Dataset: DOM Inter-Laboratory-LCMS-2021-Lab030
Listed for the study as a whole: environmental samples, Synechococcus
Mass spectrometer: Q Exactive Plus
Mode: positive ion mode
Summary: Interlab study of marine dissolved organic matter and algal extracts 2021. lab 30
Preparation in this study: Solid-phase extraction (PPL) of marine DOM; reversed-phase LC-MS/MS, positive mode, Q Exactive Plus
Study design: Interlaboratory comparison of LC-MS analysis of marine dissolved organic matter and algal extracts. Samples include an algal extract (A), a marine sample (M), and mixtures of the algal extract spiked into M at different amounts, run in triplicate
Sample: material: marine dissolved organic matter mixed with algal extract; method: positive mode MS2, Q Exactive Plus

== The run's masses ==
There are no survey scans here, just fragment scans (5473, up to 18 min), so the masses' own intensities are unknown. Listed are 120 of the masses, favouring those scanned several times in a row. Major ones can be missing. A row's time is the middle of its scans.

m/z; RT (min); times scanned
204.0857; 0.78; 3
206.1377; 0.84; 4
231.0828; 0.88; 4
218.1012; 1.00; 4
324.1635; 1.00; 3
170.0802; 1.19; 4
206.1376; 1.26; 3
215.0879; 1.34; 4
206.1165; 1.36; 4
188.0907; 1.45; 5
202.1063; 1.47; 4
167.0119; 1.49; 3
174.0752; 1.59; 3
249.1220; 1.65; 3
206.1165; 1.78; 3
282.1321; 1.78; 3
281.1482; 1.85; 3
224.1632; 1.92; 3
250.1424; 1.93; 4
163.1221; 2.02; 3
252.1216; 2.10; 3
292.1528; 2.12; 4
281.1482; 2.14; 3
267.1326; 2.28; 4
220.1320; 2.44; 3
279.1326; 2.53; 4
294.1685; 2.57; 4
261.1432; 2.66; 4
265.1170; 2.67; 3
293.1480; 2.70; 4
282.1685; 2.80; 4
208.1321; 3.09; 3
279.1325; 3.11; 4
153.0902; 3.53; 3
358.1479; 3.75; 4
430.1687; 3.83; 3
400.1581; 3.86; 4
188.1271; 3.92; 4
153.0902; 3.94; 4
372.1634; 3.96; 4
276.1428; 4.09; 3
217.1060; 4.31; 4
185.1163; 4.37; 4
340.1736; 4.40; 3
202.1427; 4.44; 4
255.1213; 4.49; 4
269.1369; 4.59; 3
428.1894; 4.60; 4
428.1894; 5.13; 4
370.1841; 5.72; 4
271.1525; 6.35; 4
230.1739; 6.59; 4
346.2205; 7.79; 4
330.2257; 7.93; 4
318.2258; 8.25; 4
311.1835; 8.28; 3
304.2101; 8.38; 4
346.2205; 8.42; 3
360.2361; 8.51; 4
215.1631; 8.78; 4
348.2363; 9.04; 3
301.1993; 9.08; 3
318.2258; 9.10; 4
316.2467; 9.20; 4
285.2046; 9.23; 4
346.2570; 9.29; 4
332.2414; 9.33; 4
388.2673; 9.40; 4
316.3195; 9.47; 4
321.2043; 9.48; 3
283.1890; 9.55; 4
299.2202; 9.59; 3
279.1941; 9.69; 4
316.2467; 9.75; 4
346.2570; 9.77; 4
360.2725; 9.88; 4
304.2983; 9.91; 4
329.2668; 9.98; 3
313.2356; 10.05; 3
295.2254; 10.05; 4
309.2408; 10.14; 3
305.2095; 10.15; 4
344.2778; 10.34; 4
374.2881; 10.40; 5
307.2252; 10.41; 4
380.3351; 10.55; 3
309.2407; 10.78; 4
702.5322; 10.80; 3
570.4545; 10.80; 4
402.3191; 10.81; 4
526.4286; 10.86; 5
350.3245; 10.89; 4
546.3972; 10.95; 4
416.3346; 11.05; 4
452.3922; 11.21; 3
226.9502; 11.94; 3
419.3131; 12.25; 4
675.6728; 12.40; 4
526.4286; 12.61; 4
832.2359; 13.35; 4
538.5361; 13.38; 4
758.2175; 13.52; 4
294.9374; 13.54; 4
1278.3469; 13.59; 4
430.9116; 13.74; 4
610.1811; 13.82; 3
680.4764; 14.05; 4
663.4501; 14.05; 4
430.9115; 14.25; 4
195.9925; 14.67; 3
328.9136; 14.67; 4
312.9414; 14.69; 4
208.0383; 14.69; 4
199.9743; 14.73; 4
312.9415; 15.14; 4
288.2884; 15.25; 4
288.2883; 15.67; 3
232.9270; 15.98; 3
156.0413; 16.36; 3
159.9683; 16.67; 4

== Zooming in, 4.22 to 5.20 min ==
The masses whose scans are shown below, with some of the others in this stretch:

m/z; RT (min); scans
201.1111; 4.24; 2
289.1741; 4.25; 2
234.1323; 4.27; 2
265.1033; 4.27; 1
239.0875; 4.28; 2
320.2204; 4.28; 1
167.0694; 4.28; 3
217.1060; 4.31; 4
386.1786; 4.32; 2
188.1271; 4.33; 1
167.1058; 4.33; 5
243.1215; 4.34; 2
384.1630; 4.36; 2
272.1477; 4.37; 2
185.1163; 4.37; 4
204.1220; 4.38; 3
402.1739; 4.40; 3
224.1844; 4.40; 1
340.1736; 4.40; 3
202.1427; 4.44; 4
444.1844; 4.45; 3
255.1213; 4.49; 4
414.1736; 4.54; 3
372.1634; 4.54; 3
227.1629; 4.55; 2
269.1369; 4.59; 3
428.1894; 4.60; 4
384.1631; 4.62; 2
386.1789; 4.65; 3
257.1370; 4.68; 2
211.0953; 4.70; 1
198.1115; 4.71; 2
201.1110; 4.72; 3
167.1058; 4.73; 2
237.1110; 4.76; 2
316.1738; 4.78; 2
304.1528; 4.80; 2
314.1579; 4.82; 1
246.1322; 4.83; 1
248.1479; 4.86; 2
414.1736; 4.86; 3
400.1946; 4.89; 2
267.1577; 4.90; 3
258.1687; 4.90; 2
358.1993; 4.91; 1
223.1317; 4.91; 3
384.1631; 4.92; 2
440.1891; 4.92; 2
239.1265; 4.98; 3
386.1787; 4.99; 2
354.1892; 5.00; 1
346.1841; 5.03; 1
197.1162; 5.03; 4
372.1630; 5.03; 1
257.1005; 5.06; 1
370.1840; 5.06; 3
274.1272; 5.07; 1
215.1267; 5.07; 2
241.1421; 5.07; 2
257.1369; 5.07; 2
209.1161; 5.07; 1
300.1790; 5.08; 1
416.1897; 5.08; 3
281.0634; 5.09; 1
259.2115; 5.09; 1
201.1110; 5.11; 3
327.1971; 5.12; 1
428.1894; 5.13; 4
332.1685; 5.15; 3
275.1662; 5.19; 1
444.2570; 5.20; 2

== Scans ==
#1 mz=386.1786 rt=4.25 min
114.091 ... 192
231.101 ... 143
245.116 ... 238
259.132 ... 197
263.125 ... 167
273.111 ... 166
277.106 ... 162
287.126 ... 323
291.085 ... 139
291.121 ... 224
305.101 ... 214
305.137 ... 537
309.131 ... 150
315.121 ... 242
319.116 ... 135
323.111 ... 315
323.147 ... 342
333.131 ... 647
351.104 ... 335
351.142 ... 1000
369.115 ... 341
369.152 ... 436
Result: The ion is C18H28NO8+. Confidence 1.00.
Assigned peaks:
- 369.152 = C18H25O8+ loss of NH3
- 351.142 = C18H23O7+ loss of H2O + NH3
- 333.131 = C18H21O6+ loss of 2 H2O + NH3
- 323.147 = C17H23O6+ loss of CH5NO2
- 323.111 = C16H19O7+
- 319.116 = C17H19O6+
- 315.121 = C18H19O5+
- 309.131 = C16H21O6+ loss of C2H7NO2
- 305.137 = C17H21O5+
- 305.101 = C16H17O6+
- 291.121 = C16H19O5+
- 291.085 = C15H15O6+
- 287.126 = C17H19O4+
- 277.106 = C15H17O5+
- 273.111 = C16H17O4+
- 259.132 = C16H19O3+
- 245.116 = C15H17O3+

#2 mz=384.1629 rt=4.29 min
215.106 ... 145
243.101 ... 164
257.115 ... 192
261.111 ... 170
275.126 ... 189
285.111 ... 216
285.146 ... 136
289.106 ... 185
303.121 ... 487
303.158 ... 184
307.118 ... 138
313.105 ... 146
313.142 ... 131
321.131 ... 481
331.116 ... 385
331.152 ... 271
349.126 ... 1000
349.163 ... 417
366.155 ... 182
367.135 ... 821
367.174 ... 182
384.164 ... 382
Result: Ion C18H26NO8+, likely [M+NH4]+ of C18H22O8; structure open. Confidence 0.98.
Assigned peaks:
- 384.164 = C18H26NO8+ (precursor)
- 349.126 = C18H21O7+ loss of H2O + NH3
- 331.116 = C18H19O6+ loss of 2 H2O + NH3
- 321.131 = C17H21O6+ loss of CH5NO2
- 313.105 = C18H17O5+
- 303.121 = C17H19O5+
- 289.106 = C16H17O5+
- 285.111 = C17H17O4+
- 275.126 = C16H19O4+
- 261.111 = C15H17O4+
- 257.115 = C16H17O3+
- 215.106 = C14H15O2+

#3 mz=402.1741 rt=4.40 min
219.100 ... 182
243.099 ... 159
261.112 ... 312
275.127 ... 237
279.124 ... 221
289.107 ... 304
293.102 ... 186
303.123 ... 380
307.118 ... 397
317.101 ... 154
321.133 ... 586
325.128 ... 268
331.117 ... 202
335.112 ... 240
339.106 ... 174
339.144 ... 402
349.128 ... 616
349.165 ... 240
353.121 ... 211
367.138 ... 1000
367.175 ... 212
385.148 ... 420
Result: Ion C18H28NO9+, likely [M+NH4]+ of C18H24O9; structure open.

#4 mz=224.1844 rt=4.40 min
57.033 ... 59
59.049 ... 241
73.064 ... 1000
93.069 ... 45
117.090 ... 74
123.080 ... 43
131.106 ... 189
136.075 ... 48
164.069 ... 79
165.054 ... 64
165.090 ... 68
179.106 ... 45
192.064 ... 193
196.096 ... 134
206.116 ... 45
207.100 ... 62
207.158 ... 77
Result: Ion C10H26NO4+, likely [M+NH4]+ of C10H22O4; structure open. Confidence 0.98. Likely class: Organooxygen compounds.
Assigned peaks:
- 207.158 = C10H23O4+ loss of NH3
- 131.106 = C7H15O2+
- 123.080 = C8H11O+
- 117.090 = C6H13O2+
- 93.069 = C7H9+
- 73.064 = C4H9O+
- 59.049 = C3H7O+
- 57.033 = C3H5O+

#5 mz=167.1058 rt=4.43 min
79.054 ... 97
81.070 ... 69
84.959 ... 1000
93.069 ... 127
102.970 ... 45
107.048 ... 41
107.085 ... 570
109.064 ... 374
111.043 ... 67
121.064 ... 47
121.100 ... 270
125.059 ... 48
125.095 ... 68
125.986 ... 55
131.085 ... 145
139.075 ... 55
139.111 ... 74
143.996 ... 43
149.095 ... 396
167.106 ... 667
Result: The ion is C10H15O2+. Possibly formed in the source. Confidence 1.00.
Assigned peaks:
- 167.106 = C10H15O2+ (precursor)
- 149.095 = C10H13O+ loss of H2O
- 139.111 = C9H15O+ loss of CO
- 139.075 = C8H11O2+ loss of C2H4
- 131.085 = C10H11+ loss of 2 H2O
- 125.095 = C8H13O+ loss of C2H2O
- 125.059 = C7H9O2+ loss of C3H6
- 121.100 = C9H13+ loss of CH2O2
- 121.064 = C8H9O+ loss of C2H6O
- 111.043 = C6H7O2+ loss of C4H8
- 109.064 = C7H9O+ loss of C3H6O
- 107.085 = C8H11+ loss of C2H4O2
- 107.048 = C7H7O+ loss of C3H8O
- 93.069 = C7H9+ loss of C3H6O2
- 81.070 = C6H9+ loss of C4H6O2
- 79.054 = C6H7+ loss of C4H8O2

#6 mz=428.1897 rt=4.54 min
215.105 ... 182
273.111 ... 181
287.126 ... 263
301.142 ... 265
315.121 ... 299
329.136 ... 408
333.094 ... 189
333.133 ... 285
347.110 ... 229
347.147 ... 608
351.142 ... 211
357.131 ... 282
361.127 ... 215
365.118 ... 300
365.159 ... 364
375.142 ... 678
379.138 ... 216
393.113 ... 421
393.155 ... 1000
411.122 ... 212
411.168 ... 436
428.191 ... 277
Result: Ion C20H30NO9+, likely [M+NH4]+ of C20H26O9; structure open. Confidence 0.96.
Assigned peaks:
- 428.191 = C20H30NO9+ (precursor)
- 379.138 = C19H23O8+
- 375.142 = C20H23O7+ loss of 2 H2O + NH3
- 361.127 = C19H21O7+
- 357.131 = C20H21O6+
- 351.142 = C18H23O7+ loss of C2H7NO2
- 347.147 = C19H23O6+
- 347.110 = C18H19O7+
- 329.136 = C19H21O5+
- 315.121 = C18H19O5+
- 301.142 = C18H21O4+
- 287.126 = C17H19O4+
- 215.105 = C14H15O2+

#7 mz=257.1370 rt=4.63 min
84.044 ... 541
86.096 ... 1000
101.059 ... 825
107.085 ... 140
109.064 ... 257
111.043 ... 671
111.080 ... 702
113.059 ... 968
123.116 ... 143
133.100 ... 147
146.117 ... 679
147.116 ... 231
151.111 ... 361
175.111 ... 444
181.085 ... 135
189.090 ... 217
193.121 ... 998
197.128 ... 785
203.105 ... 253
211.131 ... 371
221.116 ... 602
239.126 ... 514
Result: Neutral losses: H2O to 239.126, 2 H2O to 221.116, CH2O2 + H2O to 193.121, C6H10O4 to 111.080. By mass alone: 151.111 C10H15O+, 147.116 C11H15+, 146.117 C7H16NO2+, 133.100 C10H13+, 123.116 C9H15+, 113.059 C6H9O2+, 111.080 C7H11O+, 111.043 C6H7O2+, 109.064 C7H9O+, 107.085 C8H11+, 101.059 C5H9O2+, 86.096 C5H12N+, 84.044 C4H6NO+.

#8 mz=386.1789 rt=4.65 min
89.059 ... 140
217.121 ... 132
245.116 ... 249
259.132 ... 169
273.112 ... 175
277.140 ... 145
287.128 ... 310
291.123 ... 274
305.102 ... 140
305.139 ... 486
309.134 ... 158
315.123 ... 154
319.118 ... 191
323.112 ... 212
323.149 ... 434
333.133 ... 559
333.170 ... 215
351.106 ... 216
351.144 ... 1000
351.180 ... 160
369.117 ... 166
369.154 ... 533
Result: The ion is C18H28NO8+. A better scan would help confirm this.

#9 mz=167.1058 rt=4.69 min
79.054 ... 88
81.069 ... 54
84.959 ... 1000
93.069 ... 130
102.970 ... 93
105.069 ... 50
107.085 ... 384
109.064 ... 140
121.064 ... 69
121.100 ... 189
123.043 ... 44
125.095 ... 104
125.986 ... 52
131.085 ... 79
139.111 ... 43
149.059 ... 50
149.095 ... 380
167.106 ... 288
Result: The ion is C10H15O2+. Confidence 1.00.
Assigned peaks:
- 167.106 = C10H15O2+ (precursor)
- 149.095 = C10H13O+ loss of H2O
- 139.111 = C9H15O+ loss of CO
- 131.085 = C10H11+ loss of 2 H2O
- 125.095 = C8H13O+ loss of C2H2O
- 123.043 = C7H7O2+ loss of C3H8
- 121.100 = C9H13+ loss of CH2O2
- 121.064 = C8H9O+ loss of C2H6O
- 109.064 = C7H9O+ loss of C3H6O
- 107.085 = C8H11+ loss of C2H4O2
- 105.069 = C8H9+ loss of C2H6O2
- 93.069 = C7H9+ loss of C3H6O2
- 81.069 = C6H9+ loss of C4H6O2
- 79.054 = C6H7+ loss of C4H8O2

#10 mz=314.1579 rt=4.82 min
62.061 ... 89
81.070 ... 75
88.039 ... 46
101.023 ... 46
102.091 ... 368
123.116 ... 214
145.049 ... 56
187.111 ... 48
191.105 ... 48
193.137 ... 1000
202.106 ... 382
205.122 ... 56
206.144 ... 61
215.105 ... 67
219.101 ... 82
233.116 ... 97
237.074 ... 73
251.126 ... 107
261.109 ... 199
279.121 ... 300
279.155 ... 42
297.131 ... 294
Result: Ion formula probably C15H24NO6+. Confidence 0.84.
Assigned peaks:
- 297.131 = C15H21O6+ loss of NH3
- 279.121 = C15H19O5+ loss of H2O + NH3
- 251.126 = C14H19O4+ loss of CH5NO2
- 237.074 = C12H13O5+
- 233.116 = C14H17O3+
- 219.101 = C13H15O3+
- 215.105 = C14H15O2+
- 205.122 = C13H17O2+
- 202.106 = C9H16NO4+
- 191.105 = C12H15O2+
- 187.111 = C13H15O+
- 145.049 = C6H9O4+
- 123.116 = C9H15+
- 101.023 = C4H5O3+
- 81.070 = C6H9+

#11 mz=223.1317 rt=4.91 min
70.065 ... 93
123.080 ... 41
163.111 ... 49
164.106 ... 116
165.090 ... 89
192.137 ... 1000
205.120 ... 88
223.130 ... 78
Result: The ion is C13H19O3+. Possibly formed in the source. Much of the strong signal is not assigned to this ion.

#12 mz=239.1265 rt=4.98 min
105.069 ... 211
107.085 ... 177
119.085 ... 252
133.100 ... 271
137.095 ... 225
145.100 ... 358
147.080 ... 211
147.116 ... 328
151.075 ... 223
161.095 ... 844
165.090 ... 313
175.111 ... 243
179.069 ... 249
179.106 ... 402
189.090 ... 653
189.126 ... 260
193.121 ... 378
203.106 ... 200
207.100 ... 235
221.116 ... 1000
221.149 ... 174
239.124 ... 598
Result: Neutral losses: H2O to 221.116, CH2O2 to 193.121, C2H4O2 to 179.106, CH2O2 + H2O to 175.111. By mass alone: 165.090 C10H13O2+, 151.075 C9H11O2+, 147.116 C11H15+, 145.100 C11H13+, 137.095 C9H13O+, 133.100 C10H13+, 119.085 C9H11+, 107.085 C8H11+, 105.069 C8H9+.

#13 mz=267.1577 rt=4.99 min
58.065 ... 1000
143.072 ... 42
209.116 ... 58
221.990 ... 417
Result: Ion formula probably C15H23O4+. Much of the strong signal is not assigned to this ion.

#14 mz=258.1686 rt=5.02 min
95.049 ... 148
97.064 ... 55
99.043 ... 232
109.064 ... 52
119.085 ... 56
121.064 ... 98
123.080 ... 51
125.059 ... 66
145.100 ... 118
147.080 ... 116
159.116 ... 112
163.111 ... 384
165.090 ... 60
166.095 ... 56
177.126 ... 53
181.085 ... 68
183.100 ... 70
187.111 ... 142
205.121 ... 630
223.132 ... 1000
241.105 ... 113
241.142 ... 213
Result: The ion is C13H24NO4+. Confidence 1.00.
Assigned peaks:
- 241.142 = C13H21O4+ loss of NH3
- 223.132 = C13H19O3+ loss of H2O + NH3
- 205.121 = C13H17O2+ loss of 2 H2O + NH3
- 187.111 = C13H15O+
- 183.100 = C10H15O3+ loss of C3H9NO
- 181.085 = C10H13O3+
- 177.126 = C12H17O+
- 165.090 = C10H13O2+
- 163.111 = C11H15O+
- 159.116 = C12H15+
- 147.080 = C10H11O+
- 145.100 = C11H13+
- 125.059 = C7H9O2+
- 123.080 = C8H11O+
- 121.064 = C8H9O+
- 119.085 = C9H11+
- 109.064 = C7H9O+
- 99.043 = C5H7O2+
- 97.064 = C6H9O+
- 95.049 = C6H7O+

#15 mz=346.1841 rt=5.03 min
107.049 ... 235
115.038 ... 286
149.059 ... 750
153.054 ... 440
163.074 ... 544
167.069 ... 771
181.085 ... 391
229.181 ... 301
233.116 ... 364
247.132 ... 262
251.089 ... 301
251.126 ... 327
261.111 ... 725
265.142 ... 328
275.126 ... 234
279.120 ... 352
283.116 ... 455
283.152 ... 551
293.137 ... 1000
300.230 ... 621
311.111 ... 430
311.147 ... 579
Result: Ion C16H28NO7+, likely [M+NH4]+ of C16H24O7; structure open. Confidence 0.98.
Assigned peaks:
- 311.147 = C16H23O6+ loss of H2O + NH3
- 293.137 = C16H21O5+ loss of 2 H2O + NH3
- 283.152 = C15H23O5+ loss of CH5NO2
- 283.116 = C14H19O6+
- 279.120 = C15H19O5+
- 275.126 = C16H19O4+
- 265.142 = C15H21O4+
- 261.111 = C15H17O4+
- 251.126 = C14H19O4+
- 251.089 = C13H15O5+
- 247.132 = C15H19O3+
- 233.116 = C14H17O3+
- 181.085 = C10H13O3+
- 167.069 = C9H11O3+
- 163.074 = C10H11O2+
- 153.054 = C8H9O3+
- 149.059 = C9H9O2+
- 115.038 = C5H7O3+
- 107.049 = C7H7O+

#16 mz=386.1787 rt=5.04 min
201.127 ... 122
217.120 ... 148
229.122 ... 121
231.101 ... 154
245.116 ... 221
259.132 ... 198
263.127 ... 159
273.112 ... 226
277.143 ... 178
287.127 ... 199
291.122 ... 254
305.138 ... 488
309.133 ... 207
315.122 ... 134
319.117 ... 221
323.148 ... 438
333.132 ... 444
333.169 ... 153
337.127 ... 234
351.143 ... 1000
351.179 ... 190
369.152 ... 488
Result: Ion C18H28NO8+, likely [M+NH4]+ of C18H24O8; structure open.

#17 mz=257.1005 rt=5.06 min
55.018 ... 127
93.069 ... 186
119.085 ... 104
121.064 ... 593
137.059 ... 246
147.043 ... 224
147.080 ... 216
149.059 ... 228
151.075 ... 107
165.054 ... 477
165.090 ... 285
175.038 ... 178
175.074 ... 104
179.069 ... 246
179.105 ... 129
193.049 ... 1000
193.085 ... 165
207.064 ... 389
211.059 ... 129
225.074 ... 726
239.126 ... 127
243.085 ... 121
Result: Ion C12H17O6+, likely [M+H]+ of C12H16O6; structure open. Confidence 0.98.
Assigned peaks:
- 243.085 = C11H15O6+ loss of CH2
- 225.074 = C11H13O5+ loss of CH4O
- 211.059 = C10H11O5+ loss of C2H6O
- 207.064 = C11H11O4+
- 193.085 = C11H13O3+ loss of CH2O2 + H2O
- 193.049 = C10H9O4+
- 179.105 = C11H15O2+ loss of CH2O4
- 179.069 = C10H11O3+ loss of C2H6O3
- 175.074 = C11H11O2+
- 175.038 = C10H7O3+
- 165.090 = C10H13O2+ loss of C2H4O4
- 165.054 = C9H9O3+ loss of C3H8O3
- 151.075 = C9H11O2+
- 149.059 = C9H9O2+
- 147.080 = C10H11O+
- 147.043 = C9H7O2+
- 137.059 = C8H9O2+
- 121.064 = C8H9O+
- 119.085 = C9H11+
- 93.069 = C7H9+
- 55.018 = C3H3O+

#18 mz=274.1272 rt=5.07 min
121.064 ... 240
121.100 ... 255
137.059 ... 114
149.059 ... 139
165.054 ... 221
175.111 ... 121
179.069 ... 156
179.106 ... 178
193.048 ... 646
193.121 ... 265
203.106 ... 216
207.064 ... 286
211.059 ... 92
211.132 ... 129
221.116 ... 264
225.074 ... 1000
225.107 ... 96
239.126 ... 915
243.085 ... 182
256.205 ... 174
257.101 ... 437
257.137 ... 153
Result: Appears at about the same time as scan 17, and together they fit one molecule, C12H16O6, as [M+H]+ there and [M+NH4]+ here. That would make the ion C12H20NO6+.
Assigned peaks:
- 257.101 = C12H17O6+ loss of NH3
- 243.085 = C11H15O6+ loss of CH5N
- 225.074 = C11H13O5+
- 211.059 = C10H11O5+
- 207.064 = C11H11O4+
- 193.048 = C10H9O4+
- 179.106 = C11H15O2+ loss of CH5NO4
- 179.069 = C10H11O3+
- 165.054 = C9H9O3+
- 149.059 = C9H9O2+
- 137.059 = C8H9O2+
- 121.100 = C9H13+
- 121.064 = C8H9O+

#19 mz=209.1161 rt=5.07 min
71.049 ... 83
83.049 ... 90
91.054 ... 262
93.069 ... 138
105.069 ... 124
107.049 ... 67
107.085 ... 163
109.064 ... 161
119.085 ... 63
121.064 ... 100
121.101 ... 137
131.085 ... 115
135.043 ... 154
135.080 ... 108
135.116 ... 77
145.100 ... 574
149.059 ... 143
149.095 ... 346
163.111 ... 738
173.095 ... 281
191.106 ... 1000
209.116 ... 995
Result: The ion is C12H17O3+. Confidence 1.00.
Assigned peaks:
- 209.116 = C12H17O3+ (precursor)
- 191.106 = C12H15O2+ loss of H2O
- 173.095 = C12H13O+ loss of 2 H2O
- 163.111 = C11H15O+ loss of CH2O2
- 149.095 = C10H13O+ loss of C2H4O2
- 149.059 = C9H9O2+ loss of C3H8O
- 145.100 = C11H13+ loss of CH2O2 + H2O
- 135.116 = C10H15+ loss of C2H2O3
- 135.080 = C9H11O+ loss of C3H6O2
- 135.043 = C8H7O2+ loss of C4H10O
- 131.085 = C10H11+ loss of C2H6O3
- 121.101 = C9H13+ loss of C3H4O3
- 121.064 = C8H9O+ loss of C4H8O2
- 119.085 = C9H11+ loss of C3H6O3
- 109.064 = C7H9O+
- 107.085 = C8H11+
- 107.049 = C7H7O+
- 105.069 = C8H9+
- 93.069 = C7H9+
- 91.054 = C7H7+
- 83.049 = C5H7O+
- 71.049 = C4H7O+

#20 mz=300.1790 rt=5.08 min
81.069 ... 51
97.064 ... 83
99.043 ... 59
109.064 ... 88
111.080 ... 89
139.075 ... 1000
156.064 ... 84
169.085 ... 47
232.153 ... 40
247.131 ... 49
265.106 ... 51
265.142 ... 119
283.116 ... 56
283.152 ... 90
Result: Ion C15H26NO5+, likely [M+NH4]+ of C15H22O5; structure open. Confidence 0.97.
Assigned peaks:
- 283.152 = C15H23O5+ loss of NH3
- 265.142 = C15H21O4+ loss of H2O + NH3
- 247.131 = C15H19O3+ loss of 2 H2O + NH3
- 232.153 = C11H22NO4+ loss of C4H4O
- 169.085 = C9H13O3+
- 156.064 = C7H10NO3+
- 139.075 = C8H11O2+
- 111.080 = C7H11O+
- 109.064 = C7H9O+
- 99.043 = C5H7O2+
- 97.064 = C6H9O+
- 81.069 = C6H9+

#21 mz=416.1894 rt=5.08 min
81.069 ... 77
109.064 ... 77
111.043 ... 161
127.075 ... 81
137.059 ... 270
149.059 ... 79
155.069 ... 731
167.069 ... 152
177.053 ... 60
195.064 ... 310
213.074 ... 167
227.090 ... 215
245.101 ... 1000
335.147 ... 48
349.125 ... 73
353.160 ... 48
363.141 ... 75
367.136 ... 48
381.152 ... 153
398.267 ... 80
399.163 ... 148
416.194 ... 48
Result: Ion C19H30NO9+, likely [M+NH4]+ of C19H26O9; structure open. Confidence 0.99.
Assigned peaks:
- 399.163 = C19H27O9+ loss of NH3
- 381.152 = C19H25O8+ loss of H2O + NH3
- 367.136 = C18H23O8+
- 363.141 = C19H23O7+ loss of 2 H2O + NH3
- 335.147 = C18H23O6+
- 245.101 = C11H17O6+
- 227.090 = C11H15O5+
- 213.074 = C10H13O5+
- 195.064 = C10H11O4+
- 177.053 = C10H9O3+
- 167.069 = C9H11O3+
- 155.069 = C8H11O3+
- 149.059 = C9H9O2+
- 137.059 = C8H9O2+
- 127.075 = C7H11O2+
- 111.043 = C6H7O2+
- 109.064 = C7H9O+
- 81.069 = C6H9+

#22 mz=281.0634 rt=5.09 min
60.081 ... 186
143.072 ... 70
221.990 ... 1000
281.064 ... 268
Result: The ion is C13H18BrN2+. Confidence 0.99.
Chance of each structure for C13H18BrN2 [M]+:
- 2-(5-bromo-1H-indol-3-yl)ethyl-trimethylazanium, C[N+](C)(C)CCc1c[nH]c2ccc(Br)cc12: 7%
- C[N+](C)(C)CCc1c[nH]c2cc(Br)ccc12 (in silico): 6%
- none of these: 87%
Assigned peaks:
- 281.064 = C13H18BrN2+ (precursor)
- 221.990 = C10H9BrN+ loss of C3H9N
- 60.081 = C3H10N+

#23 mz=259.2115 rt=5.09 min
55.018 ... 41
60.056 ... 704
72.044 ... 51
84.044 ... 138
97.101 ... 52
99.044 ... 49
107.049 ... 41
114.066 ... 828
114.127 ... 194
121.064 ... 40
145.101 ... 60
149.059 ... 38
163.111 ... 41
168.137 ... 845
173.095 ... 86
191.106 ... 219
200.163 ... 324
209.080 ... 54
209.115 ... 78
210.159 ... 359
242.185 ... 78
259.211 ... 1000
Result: Best formula C12H26N4O2 as [M+H]+; not identified further.
Assigned peaks:
- 259.211 = C12H27N4O2+ (precursor)
- 242.185 = C12H24N3O2+ loss of NH3
- 210.159 = C11H20N3O+
- 200.163 = C11H22NO2+ loss of CH5N3
- 168.137 = C10H18NO+ loss of C2H9N3O
- 121.064 = C8H9O+
- 114.127 = C7H16N+
- 114.066 = C4H8N3O+
- 107.049 = C7H7O+
- 99.044 = C5H7O2+
- 97.101 = C7H13+
- 84.044 = C4H6NO+
- 72.044 = C3H6NO+
- 55.018 = C3H3O+

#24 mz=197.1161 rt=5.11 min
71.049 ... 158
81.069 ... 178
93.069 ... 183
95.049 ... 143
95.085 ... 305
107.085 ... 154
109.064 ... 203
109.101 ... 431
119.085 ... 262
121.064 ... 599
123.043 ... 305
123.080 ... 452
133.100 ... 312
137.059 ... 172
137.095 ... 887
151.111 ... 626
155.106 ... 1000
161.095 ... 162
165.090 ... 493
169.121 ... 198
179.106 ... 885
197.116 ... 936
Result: The ion is C11H17O3+. Confidence 1.00.
Assigned peaks:
- 197.116 = C11H17O3+ (precursor)
- 179.106 = C11H15O2+ loss of H2O
- 169.121 = C10H17O2+ loss of CO
- 165.090 = C10H13O2+ loss of CH4O
- 161.095 = C11H13O+ loss of 2 H2O
- 155.106 = C9H15O2+ loss of C2H2O
- 151.111 = C10H15O+ loss of CH2O2
- 137.095 = C9H13O+ loss of C2H4O2
- 137.059 = C8H9O2+ loss of C3H8O
- 133.100 = C10H13+ loss of CH2O2 + H2O
- 123.080 = C8H11O+ loss of C3H6O2
- 123.043 = C7H7O2+ loss of C4H10O
- 121.064 = C8H9O+ loss of C3H8O2
- 119.085 = C9H11+ loss of C2H6O3
- 109.101 = C8H13+ loss of C3H4O3
- 109.064 = C7H9O+ loss of C4H8O2
- 107.085 = C8H11+ loss of C3H6O3
- 95.085 = C7H11+
- 95.049 = C6H7O+
- 93.069 = C7H9+
- 81.069 = C6H9+
- 71.049 = C4H7O+

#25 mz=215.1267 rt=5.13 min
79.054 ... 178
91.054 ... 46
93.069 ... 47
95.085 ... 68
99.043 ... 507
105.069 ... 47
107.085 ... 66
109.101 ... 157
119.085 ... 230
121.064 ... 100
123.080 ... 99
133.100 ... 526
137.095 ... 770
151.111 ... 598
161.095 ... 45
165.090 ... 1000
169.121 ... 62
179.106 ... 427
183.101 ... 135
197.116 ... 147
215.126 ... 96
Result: The ion is C11H19O4+. A better scan would help confirm this. Confidence 0.98.
Assigned peaks:
- 215.126 = C11H19O4+ (precursor)
- 197.116 = C11H17O3+ loss of H2O
- 183.101 = C10H15O3+ loss of CH4O
- 179.106 = C11H15O2+ loss of 2 H2O
- 169.121 = C10H17O2+ loss of CH2O2
- 165.090 = C10H13O2+
- 161.095 = C11H13O+ loss of 3 H2O
- 151.111 = C10H15O+ loss of CH2O2 + H2O
- 137.095 = C9H13O+ loss of C2H6O3
- 133.100 = C10H13+
- 123.080 = C8H11O+ loss of C3H8O3
- 121.064 = C8H9O+
- 119.085 = C9H11+
- 109.101 = C8H13+
- 107.085 = C8H11+
- 105.069 = C8H9+
- 99.043 = C5H7O2+
- 95.085 = C7H11+
- 93.069 = C7H9+
- 91.054 = C7H7+
- 79.054 = C6H7+

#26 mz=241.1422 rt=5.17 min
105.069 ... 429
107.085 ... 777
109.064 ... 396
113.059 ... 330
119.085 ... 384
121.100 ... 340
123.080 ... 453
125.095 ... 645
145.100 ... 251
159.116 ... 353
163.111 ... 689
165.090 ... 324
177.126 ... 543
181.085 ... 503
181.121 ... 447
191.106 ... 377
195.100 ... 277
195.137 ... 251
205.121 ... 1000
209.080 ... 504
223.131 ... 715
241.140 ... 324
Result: Ion C13H21O4+, likely [M+H]+ of C13H20O4; structure open. Confidence 0.84.
Assigned peaks:
- 241.140 = C13H21O4+ (precursor)
- 223.131 = C13H19O3+ loss of H2O
- 205.121 = C13H17O2+ loss of 2 H2O
- 195.137 = C12H19O2+ loss of CH2O2
- 195.100 = C11H15O3+ loss of C2H6O
- 191.106 = C12H15O2+
- 181.121 = C11H17O2+ loss of C2H4O2
- 181.085 = C10H13O3+ loss of C3H8O
- 177.126 = C12H17O+ loss of CH2O2 + H2O
- 165.090 = C10H13O2+ loss of C3H8O2
- 163.111 = C11H15O+ loss of C2H6O3
- 159.116 = C12H15+
- 145.100 = C11H13+
- 125.095 = C8H13O+
- 123.080 = C8H11O+
- 121.100 = C9H13+
- 119.085 = C9H11+
- 113.059 = C6H9O2+
- 109.064 = C7H9O+
- 107.085 = C8H11+
- 105.069 = C8H9+

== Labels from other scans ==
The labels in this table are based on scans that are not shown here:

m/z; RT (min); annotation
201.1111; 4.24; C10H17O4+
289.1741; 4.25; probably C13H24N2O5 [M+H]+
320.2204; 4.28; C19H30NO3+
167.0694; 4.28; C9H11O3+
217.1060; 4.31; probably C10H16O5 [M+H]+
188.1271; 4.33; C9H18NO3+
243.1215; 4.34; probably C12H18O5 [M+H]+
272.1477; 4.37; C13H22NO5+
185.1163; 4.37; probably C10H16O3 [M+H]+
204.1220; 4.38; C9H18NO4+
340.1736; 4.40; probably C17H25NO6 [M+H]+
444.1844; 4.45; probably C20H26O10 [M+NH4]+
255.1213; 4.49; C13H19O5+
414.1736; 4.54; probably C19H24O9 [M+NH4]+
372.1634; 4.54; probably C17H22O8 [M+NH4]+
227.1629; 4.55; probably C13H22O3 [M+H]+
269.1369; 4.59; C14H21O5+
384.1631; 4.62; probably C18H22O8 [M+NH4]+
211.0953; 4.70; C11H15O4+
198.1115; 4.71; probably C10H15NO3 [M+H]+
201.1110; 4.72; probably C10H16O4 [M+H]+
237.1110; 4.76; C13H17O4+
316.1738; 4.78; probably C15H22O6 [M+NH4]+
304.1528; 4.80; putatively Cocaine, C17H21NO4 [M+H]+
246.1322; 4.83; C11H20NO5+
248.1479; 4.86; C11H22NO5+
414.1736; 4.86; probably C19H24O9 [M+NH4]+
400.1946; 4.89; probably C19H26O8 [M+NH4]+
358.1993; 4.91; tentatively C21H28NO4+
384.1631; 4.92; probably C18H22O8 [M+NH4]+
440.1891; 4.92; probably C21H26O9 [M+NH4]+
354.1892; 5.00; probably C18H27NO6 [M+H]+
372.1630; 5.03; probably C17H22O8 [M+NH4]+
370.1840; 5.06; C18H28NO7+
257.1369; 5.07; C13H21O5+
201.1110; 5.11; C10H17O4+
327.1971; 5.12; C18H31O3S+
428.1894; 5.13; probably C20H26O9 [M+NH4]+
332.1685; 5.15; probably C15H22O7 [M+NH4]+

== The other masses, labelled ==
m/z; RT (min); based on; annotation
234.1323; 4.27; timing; probably [M+NH4]+ of the molecule that gives 217.1060 (C10H16O5)
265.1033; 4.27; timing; probably [M+Na]+ of the molecule that gives 243.1215 (C12H18O5)
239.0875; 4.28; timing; probably [M+Na]+ of the molecule that gives 217.1060 (C10H16O5)
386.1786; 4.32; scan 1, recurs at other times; C18H28NO8+ (perhaps background, or a peak's tail)
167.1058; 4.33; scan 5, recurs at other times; C10H15O2+ (perhaps background, or a peak's tail)
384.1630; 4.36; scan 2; probably C18H22O8 [M+NH4]+
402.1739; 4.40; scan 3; probably C18H24O9 [M+NH4]+
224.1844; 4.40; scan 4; probably C10H22O4 [M+NH4]+
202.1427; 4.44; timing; probably [M+NH4]+ of the molecule that gives 185.1163 (C10H16O3)
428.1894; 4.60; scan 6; probably C20H26O9 [M+NH4]+
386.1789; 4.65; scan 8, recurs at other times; probably C18H28NO8+ (perhaps background, or a peak's tail)
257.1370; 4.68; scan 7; unlabelled
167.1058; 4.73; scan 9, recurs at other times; C10H15O2+ (perhaps background, or a peak's tail)
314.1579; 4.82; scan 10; tentatively C15H24NO6+
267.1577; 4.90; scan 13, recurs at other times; tentatively C15H23O4+ (the spectrum may be mixed) (perhaps background, or a peak's tail)
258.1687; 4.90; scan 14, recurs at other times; C13H24NO4+ (perhaps background, or a peak's tail)
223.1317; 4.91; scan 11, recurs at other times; probably C13H19O3+ (the spectrum may be mixed) (perhaps background, or a peak's tail)
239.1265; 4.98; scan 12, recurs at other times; unlabelled (perhaps background, or a peak's tail)
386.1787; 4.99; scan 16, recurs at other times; probably C18H24O8 [M+NH4]+ (perhaps background, or a peak's tail)
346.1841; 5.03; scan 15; probably C16H24O7 [M+NH4]+
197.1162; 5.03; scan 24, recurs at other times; C11H17O3+ (perhaps background, or a peak's tail)
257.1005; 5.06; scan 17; probably C12H16O6 [M+H]+
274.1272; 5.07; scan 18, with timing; probably [M+NH4]+ of the molecule that gives 257.1005 (C12H16O6)
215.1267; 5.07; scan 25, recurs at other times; probably C11H19O4+ (perhaps background, or a peak's tail)
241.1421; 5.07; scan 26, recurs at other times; probably C13H20O4 [M+H]+ (perhaps background, or a peak's tail)
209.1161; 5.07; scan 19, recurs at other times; C12H17O3+ (perhaps background, or a peak's tail)
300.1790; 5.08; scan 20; probably C15H22O5 [M+NH4]+
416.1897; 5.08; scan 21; probably C19H26O9 [M+NH4]+
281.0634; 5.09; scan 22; C13H18BrN2+
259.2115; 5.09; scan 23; probably C12H26N4O2 [M+H]+
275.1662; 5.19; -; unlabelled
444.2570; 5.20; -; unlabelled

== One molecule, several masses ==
- At 4.31 min, 3 masses probably come from one molecule, C10H16O5: 217.1060 [M+H]+, 239.0875 [M+Na]+ and 234.1323 [M+NH4]+.
- At 4.34 min, 2 masses probably come from one molecule, C12H18O5: 243.1215 [M+H]+ and 265.1033 [M+Na]+.
- At 4.37 min, 2 masses probably come from one molecule, C10H16O3: 185.1163 [M+H]+ and 202.1427 [M+NH4]+.
- At 5.06 min, 2 masses probably come from one molecule, C12H16O6: 257.1005 [M+H]+ and 274.1272 [M+NH4]+.